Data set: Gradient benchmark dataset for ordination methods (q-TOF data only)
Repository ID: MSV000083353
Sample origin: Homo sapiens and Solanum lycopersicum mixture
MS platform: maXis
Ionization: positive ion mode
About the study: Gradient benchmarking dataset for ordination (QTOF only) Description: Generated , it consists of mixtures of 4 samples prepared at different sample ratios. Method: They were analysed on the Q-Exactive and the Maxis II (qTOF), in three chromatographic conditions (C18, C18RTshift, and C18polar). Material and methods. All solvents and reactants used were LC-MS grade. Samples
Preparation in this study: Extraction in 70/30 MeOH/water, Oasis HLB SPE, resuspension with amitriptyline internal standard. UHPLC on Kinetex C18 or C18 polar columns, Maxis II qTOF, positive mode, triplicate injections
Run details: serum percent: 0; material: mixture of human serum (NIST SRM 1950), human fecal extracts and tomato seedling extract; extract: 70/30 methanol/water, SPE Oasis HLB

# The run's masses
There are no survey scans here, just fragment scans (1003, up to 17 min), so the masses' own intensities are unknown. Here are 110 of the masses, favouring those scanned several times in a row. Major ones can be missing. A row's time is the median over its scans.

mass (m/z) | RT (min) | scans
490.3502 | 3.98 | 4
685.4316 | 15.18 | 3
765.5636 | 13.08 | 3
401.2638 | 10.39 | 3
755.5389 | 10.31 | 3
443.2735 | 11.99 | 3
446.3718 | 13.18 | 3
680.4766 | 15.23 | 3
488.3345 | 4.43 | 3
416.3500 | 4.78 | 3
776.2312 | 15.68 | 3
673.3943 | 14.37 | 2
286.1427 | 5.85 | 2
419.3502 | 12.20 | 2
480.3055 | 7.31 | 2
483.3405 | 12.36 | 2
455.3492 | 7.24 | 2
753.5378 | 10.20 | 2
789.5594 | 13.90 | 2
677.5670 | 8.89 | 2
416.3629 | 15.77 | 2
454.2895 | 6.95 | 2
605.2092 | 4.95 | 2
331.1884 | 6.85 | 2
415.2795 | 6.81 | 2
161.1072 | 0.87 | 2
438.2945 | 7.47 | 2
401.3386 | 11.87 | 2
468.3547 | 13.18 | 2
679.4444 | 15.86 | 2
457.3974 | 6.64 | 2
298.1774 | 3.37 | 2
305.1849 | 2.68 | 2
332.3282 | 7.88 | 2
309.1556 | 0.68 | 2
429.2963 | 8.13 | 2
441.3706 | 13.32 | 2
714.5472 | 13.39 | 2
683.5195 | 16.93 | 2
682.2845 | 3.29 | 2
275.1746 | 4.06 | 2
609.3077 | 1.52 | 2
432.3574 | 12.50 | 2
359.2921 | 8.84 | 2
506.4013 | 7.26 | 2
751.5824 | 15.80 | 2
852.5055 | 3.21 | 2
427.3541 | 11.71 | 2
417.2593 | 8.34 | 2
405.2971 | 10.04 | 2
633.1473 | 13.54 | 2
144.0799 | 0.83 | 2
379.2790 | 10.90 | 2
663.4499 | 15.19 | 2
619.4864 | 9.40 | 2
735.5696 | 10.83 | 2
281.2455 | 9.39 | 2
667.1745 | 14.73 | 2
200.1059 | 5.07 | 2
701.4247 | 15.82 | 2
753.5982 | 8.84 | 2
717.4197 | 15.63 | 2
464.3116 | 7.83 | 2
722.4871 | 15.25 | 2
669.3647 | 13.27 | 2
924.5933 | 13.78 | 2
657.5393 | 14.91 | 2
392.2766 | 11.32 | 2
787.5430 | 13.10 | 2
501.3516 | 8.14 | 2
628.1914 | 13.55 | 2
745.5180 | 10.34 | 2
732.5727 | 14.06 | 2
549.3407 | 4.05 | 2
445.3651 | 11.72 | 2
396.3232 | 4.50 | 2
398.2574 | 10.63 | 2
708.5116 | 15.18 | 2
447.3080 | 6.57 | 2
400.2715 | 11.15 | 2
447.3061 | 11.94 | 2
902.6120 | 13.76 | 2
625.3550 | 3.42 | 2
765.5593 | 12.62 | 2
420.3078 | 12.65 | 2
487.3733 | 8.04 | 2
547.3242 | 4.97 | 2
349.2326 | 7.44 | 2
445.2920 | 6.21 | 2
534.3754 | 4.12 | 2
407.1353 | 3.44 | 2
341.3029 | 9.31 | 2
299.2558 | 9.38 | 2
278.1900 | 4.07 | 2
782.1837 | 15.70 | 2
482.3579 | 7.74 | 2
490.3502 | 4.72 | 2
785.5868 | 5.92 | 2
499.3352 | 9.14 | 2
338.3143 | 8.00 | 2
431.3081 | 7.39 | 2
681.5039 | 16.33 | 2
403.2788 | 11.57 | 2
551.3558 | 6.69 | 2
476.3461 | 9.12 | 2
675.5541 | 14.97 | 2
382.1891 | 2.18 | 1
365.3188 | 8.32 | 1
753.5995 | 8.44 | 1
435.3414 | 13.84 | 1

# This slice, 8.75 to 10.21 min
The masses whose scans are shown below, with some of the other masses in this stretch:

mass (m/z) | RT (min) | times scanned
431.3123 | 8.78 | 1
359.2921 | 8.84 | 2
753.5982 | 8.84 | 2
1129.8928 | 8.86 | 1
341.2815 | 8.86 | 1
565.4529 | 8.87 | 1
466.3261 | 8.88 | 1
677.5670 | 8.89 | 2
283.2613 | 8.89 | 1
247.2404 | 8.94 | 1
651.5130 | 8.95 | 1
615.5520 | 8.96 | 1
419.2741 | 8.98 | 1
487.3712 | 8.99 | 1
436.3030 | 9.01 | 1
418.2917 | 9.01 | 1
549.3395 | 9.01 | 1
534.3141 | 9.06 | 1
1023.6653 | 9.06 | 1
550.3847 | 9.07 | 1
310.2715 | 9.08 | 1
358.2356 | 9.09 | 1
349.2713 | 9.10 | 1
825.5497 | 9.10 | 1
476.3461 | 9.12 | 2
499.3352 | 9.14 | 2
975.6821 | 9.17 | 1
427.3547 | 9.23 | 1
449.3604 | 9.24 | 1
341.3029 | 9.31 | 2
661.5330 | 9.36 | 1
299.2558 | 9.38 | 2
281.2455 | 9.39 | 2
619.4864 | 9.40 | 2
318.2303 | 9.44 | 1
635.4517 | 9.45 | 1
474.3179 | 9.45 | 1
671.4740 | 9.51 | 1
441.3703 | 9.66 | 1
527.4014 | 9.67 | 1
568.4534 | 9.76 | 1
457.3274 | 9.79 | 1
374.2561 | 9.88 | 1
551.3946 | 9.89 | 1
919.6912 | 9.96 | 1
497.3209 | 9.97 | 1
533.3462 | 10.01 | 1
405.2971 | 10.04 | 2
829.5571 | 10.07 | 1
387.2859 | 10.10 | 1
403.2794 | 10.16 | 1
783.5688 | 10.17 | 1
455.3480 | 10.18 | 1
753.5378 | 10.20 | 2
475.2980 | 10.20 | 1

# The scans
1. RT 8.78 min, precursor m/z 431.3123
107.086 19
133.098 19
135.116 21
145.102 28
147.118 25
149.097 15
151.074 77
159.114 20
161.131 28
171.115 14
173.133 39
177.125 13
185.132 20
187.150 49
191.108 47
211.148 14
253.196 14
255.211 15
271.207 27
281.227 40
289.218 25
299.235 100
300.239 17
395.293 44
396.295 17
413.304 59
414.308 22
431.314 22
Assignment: [M+H]+ of C27H42O4; best candidate, uncertain: Hecogenin, CC1CCC2(OC1)OC1CC3C4CCC5CC(O)CCC5(C)C4CC(=O)C3(C)C1C2C. Confidence 0.61. Class: Prenol lipids. A better scan would help confirm this.
Chance of each structure for C27H42O4 [M+H]+: 61% Hecogenin, CC1CCC2(OC1)OC1CC3C4CCC5CC(O)CCC5(C)C4CC(=O)C3(C)C1C2C; 6% CC1CCC2(OC1)OC1C(O)C3C4CCC5CCCCC5(C)C4CC(=O)C3(C)C1C2C; 4% CC1CCC2(OC1)OC1CC3C4CCC5CCCC(O)C5(C)C4CC(=O)C3(C)C1C2C; 3% CC1=C(CCC(C)CO)OC2CC3C4CCC5CC(O)CCC5(C)C4CC(=O)C3(C)C12; 26% not listed

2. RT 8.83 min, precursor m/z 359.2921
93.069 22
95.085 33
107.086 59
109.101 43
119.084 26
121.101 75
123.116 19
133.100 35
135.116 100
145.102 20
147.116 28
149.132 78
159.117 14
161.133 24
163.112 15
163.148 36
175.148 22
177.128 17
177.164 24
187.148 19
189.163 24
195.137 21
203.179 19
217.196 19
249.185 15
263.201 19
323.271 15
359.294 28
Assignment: Fragments: 149.132 C11H17+, 135.116 C10H15+, 121.101 C9H13+, 107.086 C8H11+. [M+H-H2O]+ of C24H40O3; a weak lead is Lithocholic acid, CC(CCC(=O)O)C1CCC2C3CCC4CC(O)CCC4(C)C3CCC12C or something close to it. Confidence 0.54. Class: Steroids and steroid derivatives.
Chance of each structure for C24H40O3 [M+H-H2O]+: 48% Lithocholic acid, CC(CCC(=O)O)C1CCC2C3CCC4CC(O)CCC4(C)C3CCC12C; 4% CC(CCC(=O)O)C1CCC2C3CCC4CCCC(O)C4(C)C3CCC12C; 3% CC(CCC1CCC2C3CCC4CC(O)CCC4(C)C3CCC12C)C(=O)O; 45% not listed

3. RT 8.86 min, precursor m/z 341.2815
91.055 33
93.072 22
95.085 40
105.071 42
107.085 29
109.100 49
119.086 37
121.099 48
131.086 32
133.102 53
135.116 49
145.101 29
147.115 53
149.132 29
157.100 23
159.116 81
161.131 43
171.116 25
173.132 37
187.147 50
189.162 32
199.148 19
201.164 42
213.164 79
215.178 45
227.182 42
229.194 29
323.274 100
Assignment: Peaks explained: 323.274 C24H35+, 213.164 C16H21+, 159.116 C12H15+. Likely formula C24H40O3 ([M+H-2H2O]+, ion C24H37O+). Confidence 0.78. Class: Steroids and steroid derivatives.
Chance of each structure: 6% CC(CCC=O)C1CCC2C3C(O)CC4CCCCC4(C)C3CC(O)C12C as [M+H-2H2O]+; 5% CC(CCC=O)C1CCC2C3CCC4CC(=O)CCC4(C)C3CCC12C as [M+H-H2O]+; 4% Lithocholic acid, CC(CCC(=O)O)C1CCC2C3CCC4CC(O)CCC4(C)C3CCC12C as [M+H-2H2O]+; 3% CC(CCC=O)C1CCC2C3CC(O)C4CC(O)CCC4(C)C3CCC12C as [M+H-2H2O]+; 82% not listed

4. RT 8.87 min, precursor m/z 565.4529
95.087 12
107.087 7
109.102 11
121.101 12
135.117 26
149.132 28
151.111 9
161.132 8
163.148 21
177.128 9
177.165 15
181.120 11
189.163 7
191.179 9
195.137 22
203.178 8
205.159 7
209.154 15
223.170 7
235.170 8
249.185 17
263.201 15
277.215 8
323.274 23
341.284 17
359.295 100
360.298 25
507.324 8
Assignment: Fragments with one fitting formula: 163.148 C12H19+, 161.132 C12H17+, 149.132 C11H17+, 135.117 C10H15+, 121.101 C9H13+.

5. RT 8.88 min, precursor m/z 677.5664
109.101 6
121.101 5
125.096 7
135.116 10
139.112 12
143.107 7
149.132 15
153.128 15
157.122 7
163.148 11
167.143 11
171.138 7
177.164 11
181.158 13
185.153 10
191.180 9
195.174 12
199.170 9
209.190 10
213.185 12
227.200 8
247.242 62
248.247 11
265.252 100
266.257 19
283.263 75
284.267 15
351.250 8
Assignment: Formula candidates: C42H77O6+, score 0.68. Top candidate: [M+H]+ of C42H76O6. If C42H77O6+: assigned ions: 283.263 C18H35O2+, 265.252 C18H33O+, 247.242 C18H31+, 153.128 C10H17O+.

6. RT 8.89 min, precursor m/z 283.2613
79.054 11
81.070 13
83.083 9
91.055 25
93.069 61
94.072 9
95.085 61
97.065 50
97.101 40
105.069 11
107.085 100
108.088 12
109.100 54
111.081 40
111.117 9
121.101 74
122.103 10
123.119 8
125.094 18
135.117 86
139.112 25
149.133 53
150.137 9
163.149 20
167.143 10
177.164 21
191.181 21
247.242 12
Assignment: Assigned ions: 135.117 C10H15+, 121.101 C9H13+, 107.085 C8H11+, 93.069 C7H9+. Likely formula C18H34O2 ([M+H]+, ion C18H35O2+). Confidence 0.87. Class: Fatty Acyls.

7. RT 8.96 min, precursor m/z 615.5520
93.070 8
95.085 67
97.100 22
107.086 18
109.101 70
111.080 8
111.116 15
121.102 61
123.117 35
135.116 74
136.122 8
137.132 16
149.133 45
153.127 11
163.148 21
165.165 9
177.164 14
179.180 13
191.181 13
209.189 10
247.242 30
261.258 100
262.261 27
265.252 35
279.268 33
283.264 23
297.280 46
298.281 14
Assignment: Formula candidates: C37H75O6+, score 0.85. Top candidate: [M+H]+ of C37H74O6. If C37H75O6+: fragments: 261.258 C19H33+, 135.116 C10H15+, 109.101 C8H13+.

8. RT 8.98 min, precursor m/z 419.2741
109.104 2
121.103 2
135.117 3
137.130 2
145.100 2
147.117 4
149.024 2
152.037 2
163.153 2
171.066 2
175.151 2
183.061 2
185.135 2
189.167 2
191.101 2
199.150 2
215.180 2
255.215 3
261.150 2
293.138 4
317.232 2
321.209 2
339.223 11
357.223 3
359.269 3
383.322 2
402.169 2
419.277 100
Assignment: Fragments with one fitting formula: 147.117 C11H15+, 135.117 C10H15+.

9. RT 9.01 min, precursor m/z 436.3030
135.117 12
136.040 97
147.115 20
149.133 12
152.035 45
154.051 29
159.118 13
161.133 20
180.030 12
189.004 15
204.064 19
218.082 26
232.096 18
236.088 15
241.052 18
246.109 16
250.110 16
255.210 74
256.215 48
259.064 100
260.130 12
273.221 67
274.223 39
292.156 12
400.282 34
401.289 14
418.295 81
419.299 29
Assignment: Likely formula C25H41NO5 ([M+H]+, ion C25H42NO5+). Confidence 0.98. Class: Benzene and substituted derivatives.
Chance of each structure for C25H41NO5 [M+H]+: 21% CCCCCCC(O)CCCCCCCCCCC(=O)Nc1ccc(O)c(C(=O)O)c1 (in silico); 79% not listed

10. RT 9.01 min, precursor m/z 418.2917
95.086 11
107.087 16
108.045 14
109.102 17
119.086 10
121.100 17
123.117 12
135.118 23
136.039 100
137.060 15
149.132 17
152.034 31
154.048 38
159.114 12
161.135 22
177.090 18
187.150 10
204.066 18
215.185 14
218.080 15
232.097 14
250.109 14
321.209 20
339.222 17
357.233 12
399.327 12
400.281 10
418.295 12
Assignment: Comes out with scan 9, and together they fit one molecule, C25H41NO5, as [M+H]+ there and [M+H-H2O]+ here. Without that clue: Tentatively the lipid FA 18:1 amide of 5-aminosalicylic acid (C25H39NO4, [M+H]+). Confidence 0.63.

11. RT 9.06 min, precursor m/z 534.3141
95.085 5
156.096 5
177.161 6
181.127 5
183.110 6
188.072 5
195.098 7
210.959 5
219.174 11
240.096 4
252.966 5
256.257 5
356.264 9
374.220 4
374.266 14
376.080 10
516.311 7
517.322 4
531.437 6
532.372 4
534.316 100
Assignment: Ion formula C31H45NNaO5+; adduct and structure open. This ion alone may not settle the call.

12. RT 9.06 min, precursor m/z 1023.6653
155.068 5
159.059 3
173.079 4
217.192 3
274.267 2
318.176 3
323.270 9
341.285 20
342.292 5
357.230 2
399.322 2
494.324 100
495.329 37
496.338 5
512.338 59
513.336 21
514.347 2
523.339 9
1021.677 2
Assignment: Fragment formulas: 494.324 C31H44NO4+, 323.270 C19H35N2O2+. Tentative composition C62H91N2O10+. Confidence 0.90. Class: Steroids and steroid derivatives.

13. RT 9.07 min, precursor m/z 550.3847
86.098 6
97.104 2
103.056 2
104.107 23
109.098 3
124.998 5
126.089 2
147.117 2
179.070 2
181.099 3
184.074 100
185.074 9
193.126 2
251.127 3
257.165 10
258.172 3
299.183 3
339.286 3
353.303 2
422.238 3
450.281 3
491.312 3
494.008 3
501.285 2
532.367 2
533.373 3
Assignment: Assigned product ions: 184.074 C5H15NO4P+, 104.107 C5H14NO+. Tentatively the lipid LPC 20:1 or its isomer PC O-20:1 (C28H56NO7P, [M+H]+). Confidence 0.61.

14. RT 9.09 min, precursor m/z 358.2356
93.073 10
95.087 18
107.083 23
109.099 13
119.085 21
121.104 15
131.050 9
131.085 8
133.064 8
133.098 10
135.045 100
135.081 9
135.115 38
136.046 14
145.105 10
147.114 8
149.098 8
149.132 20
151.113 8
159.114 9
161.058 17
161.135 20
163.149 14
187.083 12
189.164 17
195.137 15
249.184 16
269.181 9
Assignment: Ion formula C22H32NO3+; adduct and structure open.

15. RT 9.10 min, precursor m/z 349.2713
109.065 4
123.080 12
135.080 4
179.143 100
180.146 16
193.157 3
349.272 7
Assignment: Assigned product ions: 179.143 C12H19O+, 135.080 C9H11O+, 123.080 C8H11O+. [M+H]+ of C22H36O3; a weak lead is 12,15-Epoxy-13,14-dimethyleicosa-10,12,14-trienoic acid, CCCCCc1oc(C=CCCCCCCCCC(=O)O)c(C)c1C or something close to it. Confidence 0.51.
Chance of each structure for C22H36O3 [M+H]+: 40% 12,15-Epoxy-13,14-dimethyleicosa-10,12,14-trienoic acid, CCCCCc1oc(C=CCCCCCCCCC(=O)O)c(C)c1C; 4% 10-(4-octylfuran-3-yl)dec-8-enoic acid, CCCCCCCCc1cocc1CC=CCCCCCCC(=O)O; 56% not listed

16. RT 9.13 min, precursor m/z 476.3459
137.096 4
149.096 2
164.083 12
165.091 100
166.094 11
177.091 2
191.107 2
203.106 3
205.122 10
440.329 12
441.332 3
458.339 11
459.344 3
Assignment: Formula candidates: C27H46N3O4+, score 0.71. Top candidate: [M+H]+ of C27H45N3O4. If C27H46N3O4+: fragments: 458.339 C27H44N3O3+, 205.122 C13H17O2+, 165.091 C10H13O2+. Neutral losses: H2O to 458.339.

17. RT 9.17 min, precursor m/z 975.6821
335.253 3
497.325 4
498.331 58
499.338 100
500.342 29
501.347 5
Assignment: Tentative composition C58H96NaO10+. Confidence 0.77. Class: Prenol lipids.

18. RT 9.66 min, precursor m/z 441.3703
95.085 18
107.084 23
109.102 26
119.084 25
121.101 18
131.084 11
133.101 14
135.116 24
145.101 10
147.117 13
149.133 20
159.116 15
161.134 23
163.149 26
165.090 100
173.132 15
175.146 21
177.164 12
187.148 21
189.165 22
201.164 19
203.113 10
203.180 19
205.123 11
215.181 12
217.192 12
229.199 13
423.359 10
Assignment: Assigned product ions: 187.148 C14H19+, 165.090 C10H13O2+, 163.149 C12H19+, 109.102 C8H13+. [M+H]+ of C30H48O2; a weak lead is Soyaspongenol C, CC1(C)C=CC2(C)CCC3(C)C(=CCC4C5(C)CCC(O)C(C)(CO)C5CCC43C)C2C1 or something close to it. Confidence 0.54. Class: Prenol lipids.
Chance of each structure for C30H48O2 [M+H]+: 37% Soyaspongenol C, CC1(C)C=CC2(C)CCC3(C)C(=CCC4C5(C)CCC(O)C(C)(CO)C5CCC43C)C2C1; 5% allobetulone, CC1(C)CCC23CCC4(C)C(CCC5C6(C)CCC(=O)C(C)(C)C6CCC54C)C2C1OC3; 4% betulone, C=C(C)C1CCC2(CO)CCC3(C)C(CCC4C5(C)CCC(=O)C(C)(C)C5CCC43C)C12; 54% not listed

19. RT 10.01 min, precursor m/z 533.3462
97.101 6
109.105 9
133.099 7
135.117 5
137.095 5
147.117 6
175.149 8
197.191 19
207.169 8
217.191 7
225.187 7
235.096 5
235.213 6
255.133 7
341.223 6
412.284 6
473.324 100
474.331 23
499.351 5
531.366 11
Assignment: Fragments with one fitting formula: 147.117 C11H15+, 97.101 C7H13+.

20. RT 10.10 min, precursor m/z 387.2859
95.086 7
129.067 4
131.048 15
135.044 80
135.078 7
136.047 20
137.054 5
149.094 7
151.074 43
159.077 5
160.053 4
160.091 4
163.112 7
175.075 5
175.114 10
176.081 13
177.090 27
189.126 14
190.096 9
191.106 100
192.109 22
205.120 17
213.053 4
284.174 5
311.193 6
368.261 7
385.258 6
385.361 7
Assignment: Fragments with one fitting formula: 163.112 C11H15O+, 95.086 C7H11+.

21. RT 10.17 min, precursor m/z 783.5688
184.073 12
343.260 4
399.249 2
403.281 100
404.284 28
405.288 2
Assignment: Tentative composition C46H80NaO8+. This ion alone may not settle the call. Confidence 0.52.

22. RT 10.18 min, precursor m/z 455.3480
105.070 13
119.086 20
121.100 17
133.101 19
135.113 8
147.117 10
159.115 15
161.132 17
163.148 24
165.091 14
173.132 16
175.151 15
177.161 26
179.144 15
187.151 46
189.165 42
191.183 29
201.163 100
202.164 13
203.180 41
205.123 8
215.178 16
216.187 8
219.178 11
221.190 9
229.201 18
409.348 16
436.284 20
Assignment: Fragments: 203.180 C15H23+, 201.163 C15H21+, 163.148 C12H19+. Likely formula C30H46O3 ([M+H]+, ion C30H47O3+). Confidence 0.79. Class: Prenol lipids.
Chance of each structure for C30H46O3 [M+H]+: 24% 3-Hydroxy-11-ursen-28,13-olide, CC1CCC23CCC4(C)C5(C)CCC6C(C)(C)C(O)CCC6(C)C5C=CC4(OC2=O)C3C1C; 4% Betulonic acid, C=C(C)C1CCC2(C(=O)O)CCC3(C)C(CCC4C5(C)CCC(=O)C(C)(C)C5CCC43C)C12; 72% not listed

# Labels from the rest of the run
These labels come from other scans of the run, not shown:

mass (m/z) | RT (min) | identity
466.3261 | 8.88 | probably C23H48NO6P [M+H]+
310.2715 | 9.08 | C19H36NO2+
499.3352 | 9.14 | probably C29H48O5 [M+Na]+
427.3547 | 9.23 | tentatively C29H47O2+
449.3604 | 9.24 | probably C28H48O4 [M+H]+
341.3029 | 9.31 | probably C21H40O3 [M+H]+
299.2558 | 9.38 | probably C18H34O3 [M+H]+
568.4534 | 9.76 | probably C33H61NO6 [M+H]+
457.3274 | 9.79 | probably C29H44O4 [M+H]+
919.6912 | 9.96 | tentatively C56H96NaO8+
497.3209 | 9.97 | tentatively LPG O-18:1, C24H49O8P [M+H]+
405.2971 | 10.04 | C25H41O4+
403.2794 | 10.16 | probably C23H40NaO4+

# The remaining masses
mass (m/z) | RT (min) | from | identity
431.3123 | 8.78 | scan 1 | tentatively Hecogenin, C27H42O4 [M+H]+
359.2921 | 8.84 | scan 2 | tentatively Lithocholic acid or an isomer, C24H40O3 [M+H-H2O]+
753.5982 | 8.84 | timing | probably [2M+H]+ of the molecule that gives 359.2921 (tentatively Lithocholic acid or an isomer)
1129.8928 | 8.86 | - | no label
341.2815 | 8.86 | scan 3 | probably C24H40O3 [M+H-2H2O]+
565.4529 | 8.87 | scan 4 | no label
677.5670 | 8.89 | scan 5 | no label
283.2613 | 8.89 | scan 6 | probably C18H34O2 [M+H]+
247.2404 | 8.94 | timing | probably [M+H-2H2O]+ of the molecule that gives 283.2613 (C18H34O2)
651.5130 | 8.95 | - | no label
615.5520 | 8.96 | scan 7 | no label
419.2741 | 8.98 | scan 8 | no label
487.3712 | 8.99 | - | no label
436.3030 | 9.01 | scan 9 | probably C25H41NO5 [M+H]+
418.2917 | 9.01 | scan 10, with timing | tentatively FA 18:1 amide of 5-aminosalicylic acid, C25H39NO4 [M+H]+, though it may just be [M+H-H2O]+ of the molecule that gives 436.3030 (C25H41NO5)
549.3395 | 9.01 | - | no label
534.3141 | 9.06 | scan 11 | probably C31H45NNaO5+
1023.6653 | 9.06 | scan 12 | tentatively C62H91N2O10+
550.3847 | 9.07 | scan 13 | tentatively LPC 20:1 or its isomer PC O-20:1, C28H56NO7P [M+H]+
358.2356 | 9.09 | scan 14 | probably C22H32NO3+
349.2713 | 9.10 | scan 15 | tentatively 12,15-Epoxy-13,14-dimethyleicosa-10,12,14-trienoic acid or an isomer, C22H36O3 [M+H]+
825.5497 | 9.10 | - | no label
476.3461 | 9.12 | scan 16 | no label
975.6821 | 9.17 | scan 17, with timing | probably [2M+Na]+ of the molecule that gives 499.3352 (C29H48O5)
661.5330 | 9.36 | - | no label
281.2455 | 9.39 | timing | probably [M+H-H2O]+ of the molecule that gives 299.2558 (C18H34O3)
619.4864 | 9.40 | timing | probably [2M+Na]+ of the molecule that gives 299.2558 (C18H34O3)
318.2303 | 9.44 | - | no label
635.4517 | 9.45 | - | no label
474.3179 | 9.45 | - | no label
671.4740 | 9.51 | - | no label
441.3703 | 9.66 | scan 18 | tentatively Soyaspongenol C or an isomer, C30H48O2 [M+H]+
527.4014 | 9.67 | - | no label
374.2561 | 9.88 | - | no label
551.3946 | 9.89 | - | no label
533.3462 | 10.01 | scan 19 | no label
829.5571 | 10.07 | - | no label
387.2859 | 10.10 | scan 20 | no label
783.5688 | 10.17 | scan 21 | tentatively C46H80NaO8+
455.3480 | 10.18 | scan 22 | probably C30H46O3 [M+H]+
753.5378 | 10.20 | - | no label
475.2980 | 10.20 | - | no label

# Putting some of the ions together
- At 8.84 min, 2 masses probably come from one molecule, tentatively Lithocholic acid or an isomer (C24H40O3): 359.2921 [M+H-H2O]+ and 753.5982 [2M+H]+.
- At 8.89 min, 2 masses probably come from one molecule, C18H34O2: 283.2613 [M+H]+ and 247.2404 [M+H-2H2O]+.
- At 9.14 min, 2 masses probably come from one molecule, C29H48O5: 499.3352 [M+Na]+ and 975.6821 [2M+Na]+.
- At 9.38 min, 3 masses probably come from one molecule, C18H34O3: 299.2558 [M+H]+, 281.2455 [M+H-H2O]+ and 619.4864 [2M+Na]+.